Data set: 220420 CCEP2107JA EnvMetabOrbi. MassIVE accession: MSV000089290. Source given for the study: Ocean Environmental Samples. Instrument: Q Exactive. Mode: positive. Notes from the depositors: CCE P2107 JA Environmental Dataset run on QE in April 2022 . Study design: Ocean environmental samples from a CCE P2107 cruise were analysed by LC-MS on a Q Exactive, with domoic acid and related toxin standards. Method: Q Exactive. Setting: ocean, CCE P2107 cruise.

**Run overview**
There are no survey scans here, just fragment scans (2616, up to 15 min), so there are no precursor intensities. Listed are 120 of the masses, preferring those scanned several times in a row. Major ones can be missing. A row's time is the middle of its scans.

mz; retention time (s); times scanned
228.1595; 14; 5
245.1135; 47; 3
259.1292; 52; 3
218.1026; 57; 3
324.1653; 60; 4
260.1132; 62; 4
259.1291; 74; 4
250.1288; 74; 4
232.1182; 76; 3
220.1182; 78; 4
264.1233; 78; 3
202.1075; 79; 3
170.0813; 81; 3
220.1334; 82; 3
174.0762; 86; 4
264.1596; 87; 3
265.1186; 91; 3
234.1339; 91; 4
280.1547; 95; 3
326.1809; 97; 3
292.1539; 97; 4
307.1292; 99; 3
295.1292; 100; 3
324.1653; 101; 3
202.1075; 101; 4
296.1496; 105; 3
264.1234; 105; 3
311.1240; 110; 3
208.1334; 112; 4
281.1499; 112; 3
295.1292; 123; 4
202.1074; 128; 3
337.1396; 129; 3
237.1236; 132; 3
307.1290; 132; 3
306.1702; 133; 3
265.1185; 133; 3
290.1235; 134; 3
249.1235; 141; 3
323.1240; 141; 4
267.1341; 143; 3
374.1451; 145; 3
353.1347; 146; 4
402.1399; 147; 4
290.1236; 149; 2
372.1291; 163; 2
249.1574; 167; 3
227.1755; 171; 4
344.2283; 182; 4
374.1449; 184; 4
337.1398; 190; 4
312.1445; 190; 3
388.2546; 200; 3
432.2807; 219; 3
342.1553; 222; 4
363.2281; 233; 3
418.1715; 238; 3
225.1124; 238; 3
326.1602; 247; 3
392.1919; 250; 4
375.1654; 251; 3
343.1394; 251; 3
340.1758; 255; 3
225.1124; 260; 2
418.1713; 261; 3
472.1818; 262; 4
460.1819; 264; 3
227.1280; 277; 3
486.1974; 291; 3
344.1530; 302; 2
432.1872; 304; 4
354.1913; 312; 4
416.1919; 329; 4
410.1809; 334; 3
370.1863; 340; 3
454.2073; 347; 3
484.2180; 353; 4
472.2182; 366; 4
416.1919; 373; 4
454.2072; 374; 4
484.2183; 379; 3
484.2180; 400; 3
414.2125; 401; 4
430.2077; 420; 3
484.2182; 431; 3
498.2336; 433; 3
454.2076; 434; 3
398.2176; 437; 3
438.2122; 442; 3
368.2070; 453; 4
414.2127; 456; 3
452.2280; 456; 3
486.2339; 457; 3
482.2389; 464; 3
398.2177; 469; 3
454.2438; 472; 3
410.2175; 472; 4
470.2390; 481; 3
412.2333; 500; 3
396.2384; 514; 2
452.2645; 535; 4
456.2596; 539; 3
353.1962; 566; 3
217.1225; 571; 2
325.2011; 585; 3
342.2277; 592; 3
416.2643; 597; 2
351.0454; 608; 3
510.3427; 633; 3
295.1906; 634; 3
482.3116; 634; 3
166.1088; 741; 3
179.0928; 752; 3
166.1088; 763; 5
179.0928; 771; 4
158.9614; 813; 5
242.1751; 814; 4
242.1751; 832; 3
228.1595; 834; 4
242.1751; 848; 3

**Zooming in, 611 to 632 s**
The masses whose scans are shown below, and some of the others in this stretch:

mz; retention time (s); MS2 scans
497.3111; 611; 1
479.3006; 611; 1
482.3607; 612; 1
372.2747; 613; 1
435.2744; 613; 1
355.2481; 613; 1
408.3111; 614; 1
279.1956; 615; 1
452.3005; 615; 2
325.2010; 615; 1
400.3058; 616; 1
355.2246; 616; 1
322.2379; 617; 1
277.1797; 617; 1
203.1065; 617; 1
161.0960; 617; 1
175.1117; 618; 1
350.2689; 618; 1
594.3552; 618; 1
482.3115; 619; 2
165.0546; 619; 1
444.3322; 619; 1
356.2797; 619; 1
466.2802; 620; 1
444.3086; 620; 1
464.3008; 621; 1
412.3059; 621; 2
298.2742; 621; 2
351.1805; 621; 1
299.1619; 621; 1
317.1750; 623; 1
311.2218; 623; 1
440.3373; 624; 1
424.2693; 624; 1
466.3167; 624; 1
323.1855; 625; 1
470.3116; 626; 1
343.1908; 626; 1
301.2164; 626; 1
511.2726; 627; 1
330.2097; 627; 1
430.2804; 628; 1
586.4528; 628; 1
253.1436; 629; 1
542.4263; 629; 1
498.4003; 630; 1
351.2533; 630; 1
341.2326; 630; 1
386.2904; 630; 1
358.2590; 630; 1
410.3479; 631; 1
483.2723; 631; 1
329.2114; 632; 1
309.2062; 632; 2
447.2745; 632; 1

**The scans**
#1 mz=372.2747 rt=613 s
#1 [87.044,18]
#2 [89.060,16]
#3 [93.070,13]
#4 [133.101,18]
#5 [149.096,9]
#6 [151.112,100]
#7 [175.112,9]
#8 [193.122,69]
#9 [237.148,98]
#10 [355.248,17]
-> Likely formula C20H34O5 ([M+NH4]+, ion C20H38NO5+). (p = 1.00).
Candidates for C20H34O5 [M+NH4]+, with the chance of each:
- CCC=CCC1C(=O)CCC1CC(=O)OCCOCCOCCCC (in silico) 15%
- something else 85%
Peaks:
- 87.044 C4H7O2+
- 93.070 C7H9+
- 149.096 C10H13O+
- 151.112 C10H15O+
- 175.112 C12H15O+
- 193.122 C12H17O2+
- 355.248 C20H35O5+

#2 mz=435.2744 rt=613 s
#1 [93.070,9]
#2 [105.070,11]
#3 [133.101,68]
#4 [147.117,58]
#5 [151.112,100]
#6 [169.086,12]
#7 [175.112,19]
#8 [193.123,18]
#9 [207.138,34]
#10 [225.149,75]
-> Composition C25H39O6+; not identified further. (p = 0.99).
Peaks:
- 93.070 C7H9+
- 105.070 C8H9+
- 147.117 C11H15+
- 151.112 C10H15O+
- 169.086 C9H13O3+
- 175.112 C12H15O+
- 193.123 C12H17O2+
- 207.138 C13H19O2+
- 225.149 C13H21O3+

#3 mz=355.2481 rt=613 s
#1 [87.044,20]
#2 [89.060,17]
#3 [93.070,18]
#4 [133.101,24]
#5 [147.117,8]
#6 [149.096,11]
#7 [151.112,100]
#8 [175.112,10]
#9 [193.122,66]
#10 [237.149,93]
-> Elutes with scan 1, and the two masses fit one molecule, C20H34O5, as [M+NH4]+ there and [M+H]+ here. The ion is then C20H35O5+.
Candidates for C20H34O5 [M+H]+, with the chance of each:
- CCC=CCC1C(=O)CCC1CC(=O)OCCOCCOCCCC (in silico) 16%
- something else 84%
Peaks:
- 87.044 C4H7O2+
- 93.070 C7H9+
- 147.117 C11H15+
- 149.096 C10H13O+
- 151.112 C10H15O+
- 175.112 C12H15O+
- 193.122 C12H17O2+
- 237.149 C14H21O3+

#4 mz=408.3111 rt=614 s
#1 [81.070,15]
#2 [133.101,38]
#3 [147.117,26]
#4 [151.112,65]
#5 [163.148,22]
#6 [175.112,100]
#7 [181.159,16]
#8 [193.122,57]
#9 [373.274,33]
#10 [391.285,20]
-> Likely formula C24H38O4 ([M+NH4]+, ion C24H42NO4+). (p = 0.85).
Peaks:
- 81.070 C6H9+
- 147.117 C11H15+
- 151.112 C10H15O+
- 163.148 C12H19+
- 175.112 C12H15O+
- 181.159 C12H21O+
- 193.122 C12H17O2+
- 373.274 C24H37O3+
- 391.285 C24H39O4+

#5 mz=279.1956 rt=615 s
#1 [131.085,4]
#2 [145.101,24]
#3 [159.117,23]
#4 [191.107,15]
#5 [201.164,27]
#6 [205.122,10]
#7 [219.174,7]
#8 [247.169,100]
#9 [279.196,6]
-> Composition C17H27O3+; not identified further. (p = 1.00).
Peaks:
- 131.085 C10H11+
- 145.101 C11H13+
- 159.117 C12H15+
- 191.107 C12H15O2+
- 201.164 C15H21+
- 205.122 C13H17O2+
- 219.174 C15H23O+
- 247.169 C16H23O2+
- 279.196 C17H27O3+ (precursor)

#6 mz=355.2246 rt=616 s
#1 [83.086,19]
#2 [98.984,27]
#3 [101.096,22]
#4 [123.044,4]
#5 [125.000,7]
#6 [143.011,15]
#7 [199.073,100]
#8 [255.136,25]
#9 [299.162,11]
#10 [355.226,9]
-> Likely formula C16H35O6P ([M+H]+, ion C16H36O6P+). (p = 0.98). Likely class: Organic phosphoric acids and derivatives.
Candidates for C16H35O6P [M+H]+, with the chance of each:
- CCCCOCCOP(=O)(OCCCC)OCCOCCCC (in silico) 22%
- something else 78%
Peaks:
- 83.086 C6H11+
- 98.984 H4O4P+
- 101.096 C6H13O+
- 123.044 C7H7O2+
- 125.000 C2H6O4P+
- 143.011 C2H8O5P+
- 199.073 C6H16O5P+
- 255.136 C10H24O5P+
- 299.162 C12H28O6P+
- 355.226 C16H36O6P+ (precursor)

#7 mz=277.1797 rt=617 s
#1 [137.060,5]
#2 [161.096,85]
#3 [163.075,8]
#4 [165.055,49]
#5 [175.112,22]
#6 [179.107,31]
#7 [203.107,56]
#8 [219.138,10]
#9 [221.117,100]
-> Composition C17H25O3+; not identified further. (p = 1.00).
Peaks:
- 137.060 C8H9O2+
- 161.096 C11H13O+
- 163.075 C10H11O2+
- 165.055 C9H9O3+
- 175.112 C12H15O+
- 179.107 C11H15O2+
- 203.107 C13H15O2+
- 219.138 C14H19O2+
- 221.117 C13H17O3+

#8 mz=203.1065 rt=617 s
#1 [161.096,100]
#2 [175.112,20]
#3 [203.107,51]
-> Composition C13H15O2+; not identified further. (p = 1.00).
Peaks:
- 161.096 C11H13O+
- 175.112 C12H15O+
- 203.107 C13H15O2+ (precursor)

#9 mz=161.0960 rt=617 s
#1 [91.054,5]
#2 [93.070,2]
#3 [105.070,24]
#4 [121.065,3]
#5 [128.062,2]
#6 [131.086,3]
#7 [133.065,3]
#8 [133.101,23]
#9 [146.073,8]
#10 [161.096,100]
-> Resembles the [M+H]+ spectrum of 4-Phenyl-3-buten-2-one (CC(=O)C=Cc1ccccc1, m/z 147.0804); the precursor differs by +CH2. (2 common, 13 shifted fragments) Ion C11H13O+, neutral C11H12O. Reads as one more CH2 (methylated form or homolog). The formula is firmer than the structure.
Peaks:
- 91.054 C7H7+
- 93.070 C7H9+
- 105.070 C8H9+
- 121.065 C8H9O+
- 131.086 C10H11+
- 146.073 C10H10O+•
- 161.096 C11H13O+ (precursor)

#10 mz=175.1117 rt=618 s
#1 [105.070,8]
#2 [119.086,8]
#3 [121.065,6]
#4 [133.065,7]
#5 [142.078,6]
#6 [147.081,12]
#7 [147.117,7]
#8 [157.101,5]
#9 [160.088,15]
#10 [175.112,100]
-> Composition C12H15O+; not identified further. (p = 1.00).
Peaks:
- 105.070 C8H9+
- 119.086 C9H11+
- 121.065 C8H9O+
- 133.065 C9H9O+
- 142.078 C11H10+•
- 147.081 C10H11O+
- 147.117 C11H15+
- 157.101 C12H13+
- 160.088 C11H12O+•
- 175.112 C12H15O+ (precursor)

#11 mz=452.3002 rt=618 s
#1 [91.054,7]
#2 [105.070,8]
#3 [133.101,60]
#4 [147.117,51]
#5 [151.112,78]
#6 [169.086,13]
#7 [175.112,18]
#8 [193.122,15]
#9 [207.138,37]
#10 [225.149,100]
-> Likely formula C25H38O6 ([M+NH4]+, ion C25H42NO6+). (p = 0.99).
Peaks:
- 91.054 C7H7+
- 105.070 C8H9+
- 147.117 C11H15+
- 151.112 C10H15O+
- 169.086 C9H13O3+
- 175.112 C12H15O+
- 193.122 C12H17O2+
- 207.138 C13H19O2+
- 225.149 C13H21O3+

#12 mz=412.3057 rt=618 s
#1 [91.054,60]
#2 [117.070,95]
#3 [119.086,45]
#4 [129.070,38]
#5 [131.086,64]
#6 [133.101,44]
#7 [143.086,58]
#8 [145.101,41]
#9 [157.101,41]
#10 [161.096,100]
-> Composition C23H42NO5+; not identified further. (p = 0.97).
Peaks:
- 91.054 C7H7+
- 117.070 C9H9+
- 119.086 C9H11+
- 129.070 C10H9+
- 131.086 C10H11+
- 143.086 C11H11+
- 145.101 C11H13+
- 157.101 C12H13+
- 161.096 C11H13O+

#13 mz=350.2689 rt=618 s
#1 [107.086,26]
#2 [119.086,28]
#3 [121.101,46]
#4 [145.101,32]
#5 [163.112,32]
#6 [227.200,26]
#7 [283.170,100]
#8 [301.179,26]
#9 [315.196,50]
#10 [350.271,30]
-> Composition C21H36NO3+; not identified further. (p = 0.94).
Peaks:
- 107.086 C8H11+
- 119.086 C9H11+
- 121.101 C9H13+
- 145.101 C11H13+
- 163.112 C11H15O+
- 227.200 C14H27O2+
- 350.271 C21H36NO3+ (precursor)

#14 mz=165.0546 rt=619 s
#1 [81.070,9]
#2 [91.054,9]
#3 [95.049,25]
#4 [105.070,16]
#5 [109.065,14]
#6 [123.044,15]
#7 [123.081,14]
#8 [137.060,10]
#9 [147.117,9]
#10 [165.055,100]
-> Composition C9H9O3+; not identified further. (p = 1.00).
Peaks:
- 81.070 C6H9+
- 91.054 C7H7+
- 95.049 C6H7O+
- 109.065 C7H9O+
- 123.044 C7H7O2+
- 137.060 C8H9O2+
- 165.055 C9H9O3+ (precursor)

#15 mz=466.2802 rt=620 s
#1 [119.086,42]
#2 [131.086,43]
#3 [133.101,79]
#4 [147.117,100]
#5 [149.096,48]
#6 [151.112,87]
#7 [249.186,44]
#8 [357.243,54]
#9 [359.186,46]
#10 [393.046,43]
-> Ion formula probably C25H40NO7+. (p = 0.81).
Peaks:
- 119.086 C9H11+
- 131.086 C10H11+
- 147.117 C11H15+
- 149.096 C10H13O+
- 151.112 C10H15O+
- 249.186 C16H25O2+
- 357.243 C23H33O3+

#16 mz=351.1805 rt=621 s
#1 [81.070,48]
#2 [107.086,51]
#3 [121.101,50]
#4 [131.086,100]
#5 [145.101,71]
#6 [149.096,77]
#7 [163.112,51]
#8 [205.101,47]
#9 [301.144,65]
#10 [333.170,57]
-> Likely formula C19H26O6 ([M+H]+, ion C19H27O6+). (p = 0.85).
Peaks:
- 81.070 C6H9+
- 107.086 C8H11+
- 121.101 C9H13+
- 131.086 C10H11+
- 145.101 C11H13+
- 149.096 C10H13O+
- 163.112 C11H15O+
- 205.101 C16H13+
- 301.144 C18H21O4+
- 333.170 C19H25O5+

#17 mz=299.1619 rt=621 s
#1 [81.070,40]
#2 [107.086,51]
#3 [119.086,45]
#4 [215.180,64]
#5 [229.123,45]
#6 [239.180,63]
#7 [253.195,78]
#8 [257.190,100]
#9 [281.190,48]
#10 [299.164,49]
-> Ion formula probably C12H28O6P+. The call may need more than this one scan.

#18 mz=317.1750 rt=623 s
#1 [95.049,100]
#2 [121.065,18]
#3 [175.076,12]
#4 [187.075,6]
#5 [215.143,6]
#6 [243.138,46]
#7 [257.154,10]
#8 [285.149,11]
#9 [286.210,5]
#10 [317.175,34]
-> Composition C19H25O4+; not identified further. (p = 0.99).
Peaks:
- 95.049 C6H7O+
- 121.065 C8H9O+
- 175.076 C11H11O2+
- 187.075 C12H11O2+
- 215.143 C15H19O+
- 243.138 C16H19O2+
- 257.154 C17H21O2+
- 285.149 C18H21O3+
- 317.175 C19H25O4+ (precursor)

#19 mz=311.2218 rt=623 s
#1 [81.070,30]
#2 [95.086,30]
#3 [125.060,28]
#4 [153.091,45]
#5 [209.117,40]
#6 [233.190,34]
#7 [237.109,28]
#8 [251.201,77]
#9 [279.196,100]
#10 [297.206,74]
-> Composition C18H31O4+; not identified further. (p = 1.00).
Peaks:
- 81.070 C6H9+
- 95.086 C7H11+
- 125.060 C7H9O2+
- 153.091 C9H13O2+
- 209.117 C12H17O3+
- 233.190 C16H25O+
- 251.201 C16H27O2+
- 279.196 C17H27O3+
- 297.206 C17H29O4+

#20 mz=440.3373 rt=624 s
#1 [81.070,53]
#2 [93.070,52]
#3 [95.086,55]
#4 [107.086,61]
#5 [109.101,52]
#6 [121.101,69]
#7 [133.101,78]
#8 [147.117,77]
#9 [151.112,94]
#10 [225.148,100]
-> Likely formula C25H42O5 ([M+NH4]+, ion C25H46NO5+). (p = 0.93).
Peaks:
- 81.070 C6H9+
- 93.070 C7H9+
- 95.086 C7H11+
- 107.086 C8H11+
- 109.101 C8H13+
- 121.101 C9H13+
- 147.117 C11H15+
- 151.112 C10H15O+
- 225.148 C13H21O3+

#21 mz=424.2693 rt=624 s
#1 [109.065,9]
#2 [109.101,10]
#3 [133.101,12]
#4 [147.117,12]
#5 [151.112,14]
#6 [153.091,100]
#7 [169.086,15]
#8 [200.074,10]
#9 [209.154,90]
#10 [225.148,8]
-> Likely formula C23H34O6 ([M+NH4]+, ion C23H38NO6+). (p = 0.98).
Peaks:
- 109.065 C7H9O+
- 109.101 C8H13+
- 147.117 C11H15+
- 151.112 C10H15O+
- 153.091 C9H13O2+
- 169.086 C9H13O3+
- 209.154 C13H21O2+
- 225.148 C13H21O3+

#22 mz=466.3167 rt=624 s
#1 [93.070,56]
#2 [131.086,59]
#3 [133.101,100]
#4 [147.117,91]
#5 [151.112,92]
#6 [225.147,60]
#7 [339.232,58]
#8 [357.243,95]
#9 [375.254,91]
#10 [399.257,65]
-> Composition C26H44NO6+; not identified further. (p = 1.00).
Peaks:
- 93.070 C7H9+
- 131.086 C10H11+
- 147.117 C11H15+
- 151.112 C10H15O+
- 339.232 C23H31O2+
- 357.243 C23H33O3+
- 375.254 C23H35O4+

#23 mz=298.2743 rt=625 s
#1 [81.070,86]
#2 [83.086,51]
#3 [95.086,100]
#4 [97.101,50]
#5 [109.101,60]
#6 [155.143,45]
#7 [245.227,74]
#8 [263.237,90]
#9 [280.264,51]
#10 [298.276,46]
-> Composition C18H36NO2+; not identified further. (p = 1.00).
Peaks:
- 81.070 C6H9+
- 83.086 C6H11+
- 95.086 C7H11+
- 97.101 C7H13+
- 109.101 C8H13+
- 155.143 C10H19O+
- 245.227 C18H29+
- 263.237 C18H31O+
- 280.264 C18H34NO+
- 298.276 C18H36NO2+ (precursor)

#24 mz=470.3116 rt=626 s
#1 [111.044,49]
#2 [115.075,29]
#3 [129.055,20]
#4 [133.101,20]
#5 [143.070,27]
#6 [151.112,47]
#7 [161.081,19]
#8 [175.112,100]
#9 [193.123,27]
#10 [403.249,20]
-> Composition C25H44NO7+; not identified further. (p = 1.00).
Peaks:
- 111.044 C6H7O2+
- 115.075 C6H11O2+
- 129.055 C6H9O3+
- 143.070 C7H11O3+
- 151.112 C10H15O+
- 161.081 C7H13O4+
- 175.112 C12H15O+
- 193.123 C12H17O2+
- 403.249 C24H35O5+

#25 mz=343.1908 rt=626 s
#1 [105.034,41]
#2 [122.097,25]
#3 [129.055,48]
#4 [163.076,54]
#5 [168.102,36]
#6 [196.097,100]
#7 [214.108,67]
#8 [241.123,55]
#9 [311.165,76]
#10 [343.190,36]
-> Likely formula C21H26O4 ([M+H]+, ion C21H27O4+). (p = 0.86).
Peaks:
- 105.034 C7H5O+
- 129.055 C6H9O3+
- 163.076 C10H11O2+
- 241.123 C16H17O2+
- 311.165 C20H23O3+
- 343.190 C21H27O4+ (precursor)

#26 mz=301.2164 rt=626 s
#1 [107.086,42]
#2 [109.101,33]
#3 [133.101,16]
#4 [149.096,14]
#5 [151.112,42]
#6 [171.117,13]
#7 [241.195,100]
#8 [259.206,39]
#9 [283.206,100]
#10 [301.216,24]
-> Composition C20H29O2+; not identified further. (p = 1.00).
Peaks:
- 107.086 C8H11+
- 109.101 C8H13+
- 149.096 C10H13O+
- 151.112 C10H15O+
- 171.117 C13H15+
- 241.195 C18H25+
- 259.206 C18H27O+
- 283.206 C20H27O+
- 301.216 C20H29O2+ (precursor)

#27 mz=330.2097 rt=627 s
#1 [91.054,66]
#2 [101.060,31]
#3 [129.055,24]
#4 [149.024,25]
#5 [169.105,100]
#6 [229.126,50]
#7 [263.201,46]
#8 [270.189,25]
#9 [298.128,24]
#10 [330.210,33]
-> Likely formula C17H31NO3S ([M+H]+, ion C17H32NO3S+). A better scan would help confirm this. (p = 0.86).
Peaks:
- 91.054 C7H7+
- 101.060 C5H9O2+
- 129.055 C6H9O3+
- 169.105 C10H17S+
- 229.126 C12H21O2S+
- 263.201 C17H27O2+
- 270.189 C15H28NOS+
- 330.210 C17H32NO3S+ (precursor)

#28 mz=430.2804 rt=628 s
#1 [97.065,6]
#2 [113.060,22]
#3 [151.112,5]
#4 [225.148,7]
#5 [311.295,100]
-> Likely formula C22H36O7 ([M+NH4]+, ion C22H40NO7+). (p = 0.99).
Peaks:
- 97.065 C6H9O+
- 113.060 C6H9O2+
- 151.112 C10H15O+
- 225.148 C13H21O3+
- 311.295 C20H39O2+

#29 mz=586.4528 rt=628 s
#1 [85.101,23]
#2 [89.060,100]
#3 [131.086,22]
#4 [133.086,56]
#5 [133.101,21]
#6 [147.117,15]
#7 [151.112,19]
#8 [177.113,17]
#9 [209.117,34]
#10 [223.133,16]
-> Ion formula probably C29H64NO10+. (p = 0.57).
Peaks:
- 85.101 C6H13+
- 89.060 C4H9O2+
- 131.086 C10H11+
- 147.117 C11H15+
- 151.112 C10H15O+
- 177.113 C8H17O4+
- 209.117 C12H17O3+
- 223.133 C13H19O3+

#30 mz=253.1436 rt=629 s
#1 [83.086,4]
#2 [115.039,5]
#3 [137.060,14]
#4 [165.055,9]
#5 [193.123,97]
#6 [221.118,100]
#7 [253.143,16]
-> Composition C14H21O4+; not identified further. (p = 1.00).
Peaks:
- 83.086 C6H11+
- 115.039 C5H7O3+
- 137.060 C8H9O2+
- 165.055 C9H9O3+
- 193.123 C12H17O2+
- 221.118 C13H17O3+
- 253.143 C14H21O4+ (precursor)

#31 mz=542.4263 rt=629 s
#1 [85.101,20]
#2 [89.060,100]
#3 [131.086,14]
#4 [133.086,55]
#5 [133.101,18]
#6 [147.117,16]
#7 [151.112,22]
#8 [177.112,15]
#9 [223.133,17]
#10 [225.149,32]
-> Ion formula probably C27H60NO9+. (p = 0.57).
Candidates for C27H56O9 [M+NH4]+, with the chance of each:
- CCCCCCCCCCCOCCOCCOCCOCCOCCOCCOCCOCCO 13%
- CCCCCCCCCCCCOCOCCOCCOCCOCCOCCOCCOCCO 3%
- something else 84%
Peaks:
- 85.101 C6H13+
- 89.060 C4H9O2+
- 131.086 C10H11+
- 147.117 C11H15+
- 151.112 C10H15O+
- 177.112 C8H17O4+
- 223.133 C13H19O3+
- 225.149 C13H21O3+

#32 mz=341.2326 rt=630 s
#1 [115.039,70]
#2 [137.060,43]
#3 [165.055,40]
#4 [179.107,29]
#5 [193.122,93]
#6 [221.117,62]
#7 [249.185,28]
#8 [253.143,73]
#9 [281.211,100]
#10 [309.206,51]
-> Likely formula C19H32O5 ([M+H]+, ion C19H33O5+). (p = 0.90).
Peaks:
- 115.039 C5H7O3+
- 137.060 C8H9O2+
- 165.055 C9H9O3+
- 179.107 C11H15O2+
- 193.122 C12H17O2+
- 249.185 C16H25O2+
- 253.143 C14H21O4+
- 281.211 C17H29O3+
- 309.206 C18H29O4+

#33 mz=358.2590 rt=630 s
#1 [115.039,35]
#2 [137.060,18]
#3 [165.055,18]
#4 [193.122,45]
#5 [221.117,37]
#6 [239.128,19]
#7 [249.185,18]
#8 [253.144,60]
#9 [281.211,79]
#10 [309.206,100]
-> Comes out with scan 32, and together they fit one molecule, C19H32O5, as [M+H]+ there and [M+NH4]+ here. So this ion is probably C19H36NO5+.
Peaks:
- 115.039 C5H7O3+
- 137.060 C8H9O2+
- 165.055 C9H9O3+
- 193.122 C12H17O2+
- 249.185 C16H25O2+
- 281.211 C17H29O3+
- 309.206 C18H29O4+

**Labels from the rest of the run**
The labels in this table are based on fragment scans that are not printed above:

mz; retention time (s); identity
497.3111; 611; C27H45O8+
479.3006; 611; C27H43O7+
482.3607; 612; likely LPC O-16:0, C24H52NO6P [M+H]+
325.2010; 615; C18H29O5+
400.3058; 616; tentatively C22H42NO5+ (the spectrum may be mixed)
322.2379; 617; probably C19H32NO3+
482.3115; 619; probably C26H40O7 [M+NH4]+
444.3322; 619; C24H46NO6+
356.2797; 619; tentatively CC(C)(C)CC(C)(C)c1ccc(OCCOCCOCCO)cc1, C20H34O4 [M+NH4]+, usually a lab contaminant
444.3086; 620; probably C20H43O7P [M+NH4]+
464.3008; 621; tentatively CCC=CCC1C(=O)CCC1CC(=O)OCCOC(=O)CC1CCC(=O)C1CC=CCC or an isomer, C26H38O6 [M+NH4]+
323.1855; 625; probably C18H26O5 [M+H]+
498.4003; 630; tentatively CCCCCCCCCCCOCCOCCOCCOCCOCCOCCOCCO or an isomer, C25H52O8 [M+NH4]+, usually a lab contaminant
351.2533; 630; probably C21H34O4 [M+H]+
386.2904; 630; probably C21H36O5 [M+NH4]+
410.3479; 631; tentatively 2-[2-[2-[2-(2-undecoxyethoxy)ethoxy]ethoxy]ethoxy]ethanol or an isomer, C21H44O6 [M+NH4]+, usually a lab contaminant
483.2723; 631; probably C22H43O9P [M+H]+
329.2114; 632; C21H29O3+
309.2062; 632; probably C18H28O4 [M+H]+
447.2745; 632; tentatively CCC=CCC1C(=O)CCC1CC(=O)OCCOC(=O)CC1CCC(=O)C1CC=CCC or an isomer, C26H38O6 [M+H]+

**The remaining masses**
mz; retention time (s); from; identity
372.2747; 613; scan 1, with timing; probably [M+NH4]+ of the molecule that gives 355.2481 (C20H34O5)
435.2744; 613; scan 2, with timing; probably [M+H]+ of the molecule that gives 452.3005 (C25H38O6)
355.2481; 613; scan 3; probably C20H34O5 [M+H]+
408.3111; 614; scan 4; probably C24H38O4 [M+NH4]+
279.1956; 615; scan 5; C17H27O3+
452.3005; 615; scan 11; probably C25H38O6 [M+NH4]+
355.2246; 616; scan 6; probably C16H35O6P [M+H]+
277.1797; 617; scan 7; C17H25O3+
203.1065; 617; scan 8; C13H15O2+
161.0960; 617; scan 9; probably C11H12O [M+H]+
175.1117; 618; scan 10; C12H15O+
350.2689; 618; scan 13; C21H36NO3+
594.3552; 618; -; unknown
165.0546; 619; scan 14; C9H9O3+
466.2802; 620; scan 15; tentatively C25H40NO7+
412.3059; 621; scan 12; C23H42NO5+
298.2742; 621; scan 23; C18H36NO2+
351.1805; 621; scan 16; probably C19H26O6 [M+H]+
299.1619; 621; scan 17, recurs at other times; tentatively C12H28O6P+ (perhaps background, or a peak's tail)
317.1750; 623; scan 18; C19H25O4+
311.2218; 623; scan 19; C18H31O4+
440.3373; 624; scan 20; probably C25H42O5 [M+NH4]+
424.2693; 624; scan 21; probably C23H34O6 [M+NH4]+
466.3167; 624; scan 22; C26H44NO6+
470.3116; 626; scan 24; C25H44NO7+
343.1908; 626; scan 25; probably C21H26O4 [M+H]+
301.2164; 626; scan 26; C20H29O2+
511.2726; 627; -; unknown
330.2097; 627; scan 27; probably C17H31NO3S [M+H]+
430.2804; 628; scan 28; probably C22H36O7 [M+NH4]+
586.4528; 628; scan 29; tentatively C29H64NO10+
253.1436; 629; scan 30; C14H21O4+
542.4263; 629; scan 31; tentatively C27H60NO9+
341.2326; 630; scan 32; probably C19H32O5 [M+H]+
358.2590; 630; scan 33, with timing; probably [M+NH4]+ of the molecule that gives 341.2326 (C19H32O5)

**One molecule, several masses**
- At 613 s, 2 masses probably come from one molecule, C20H34O5: 355.2481 [M+H]+ and 372.2747 [M+NH4]+.
- At 615 s, 2 masses probably come from one molecule, C25H38O6: 452.3005 [M+NH4]+ and 435.2744 [M+H]+.
- At 630 s, 2 masses probably come from one molecule, C19H32O5: 341.2326 [M+H]+ and 358.2590 [M+NH4]+.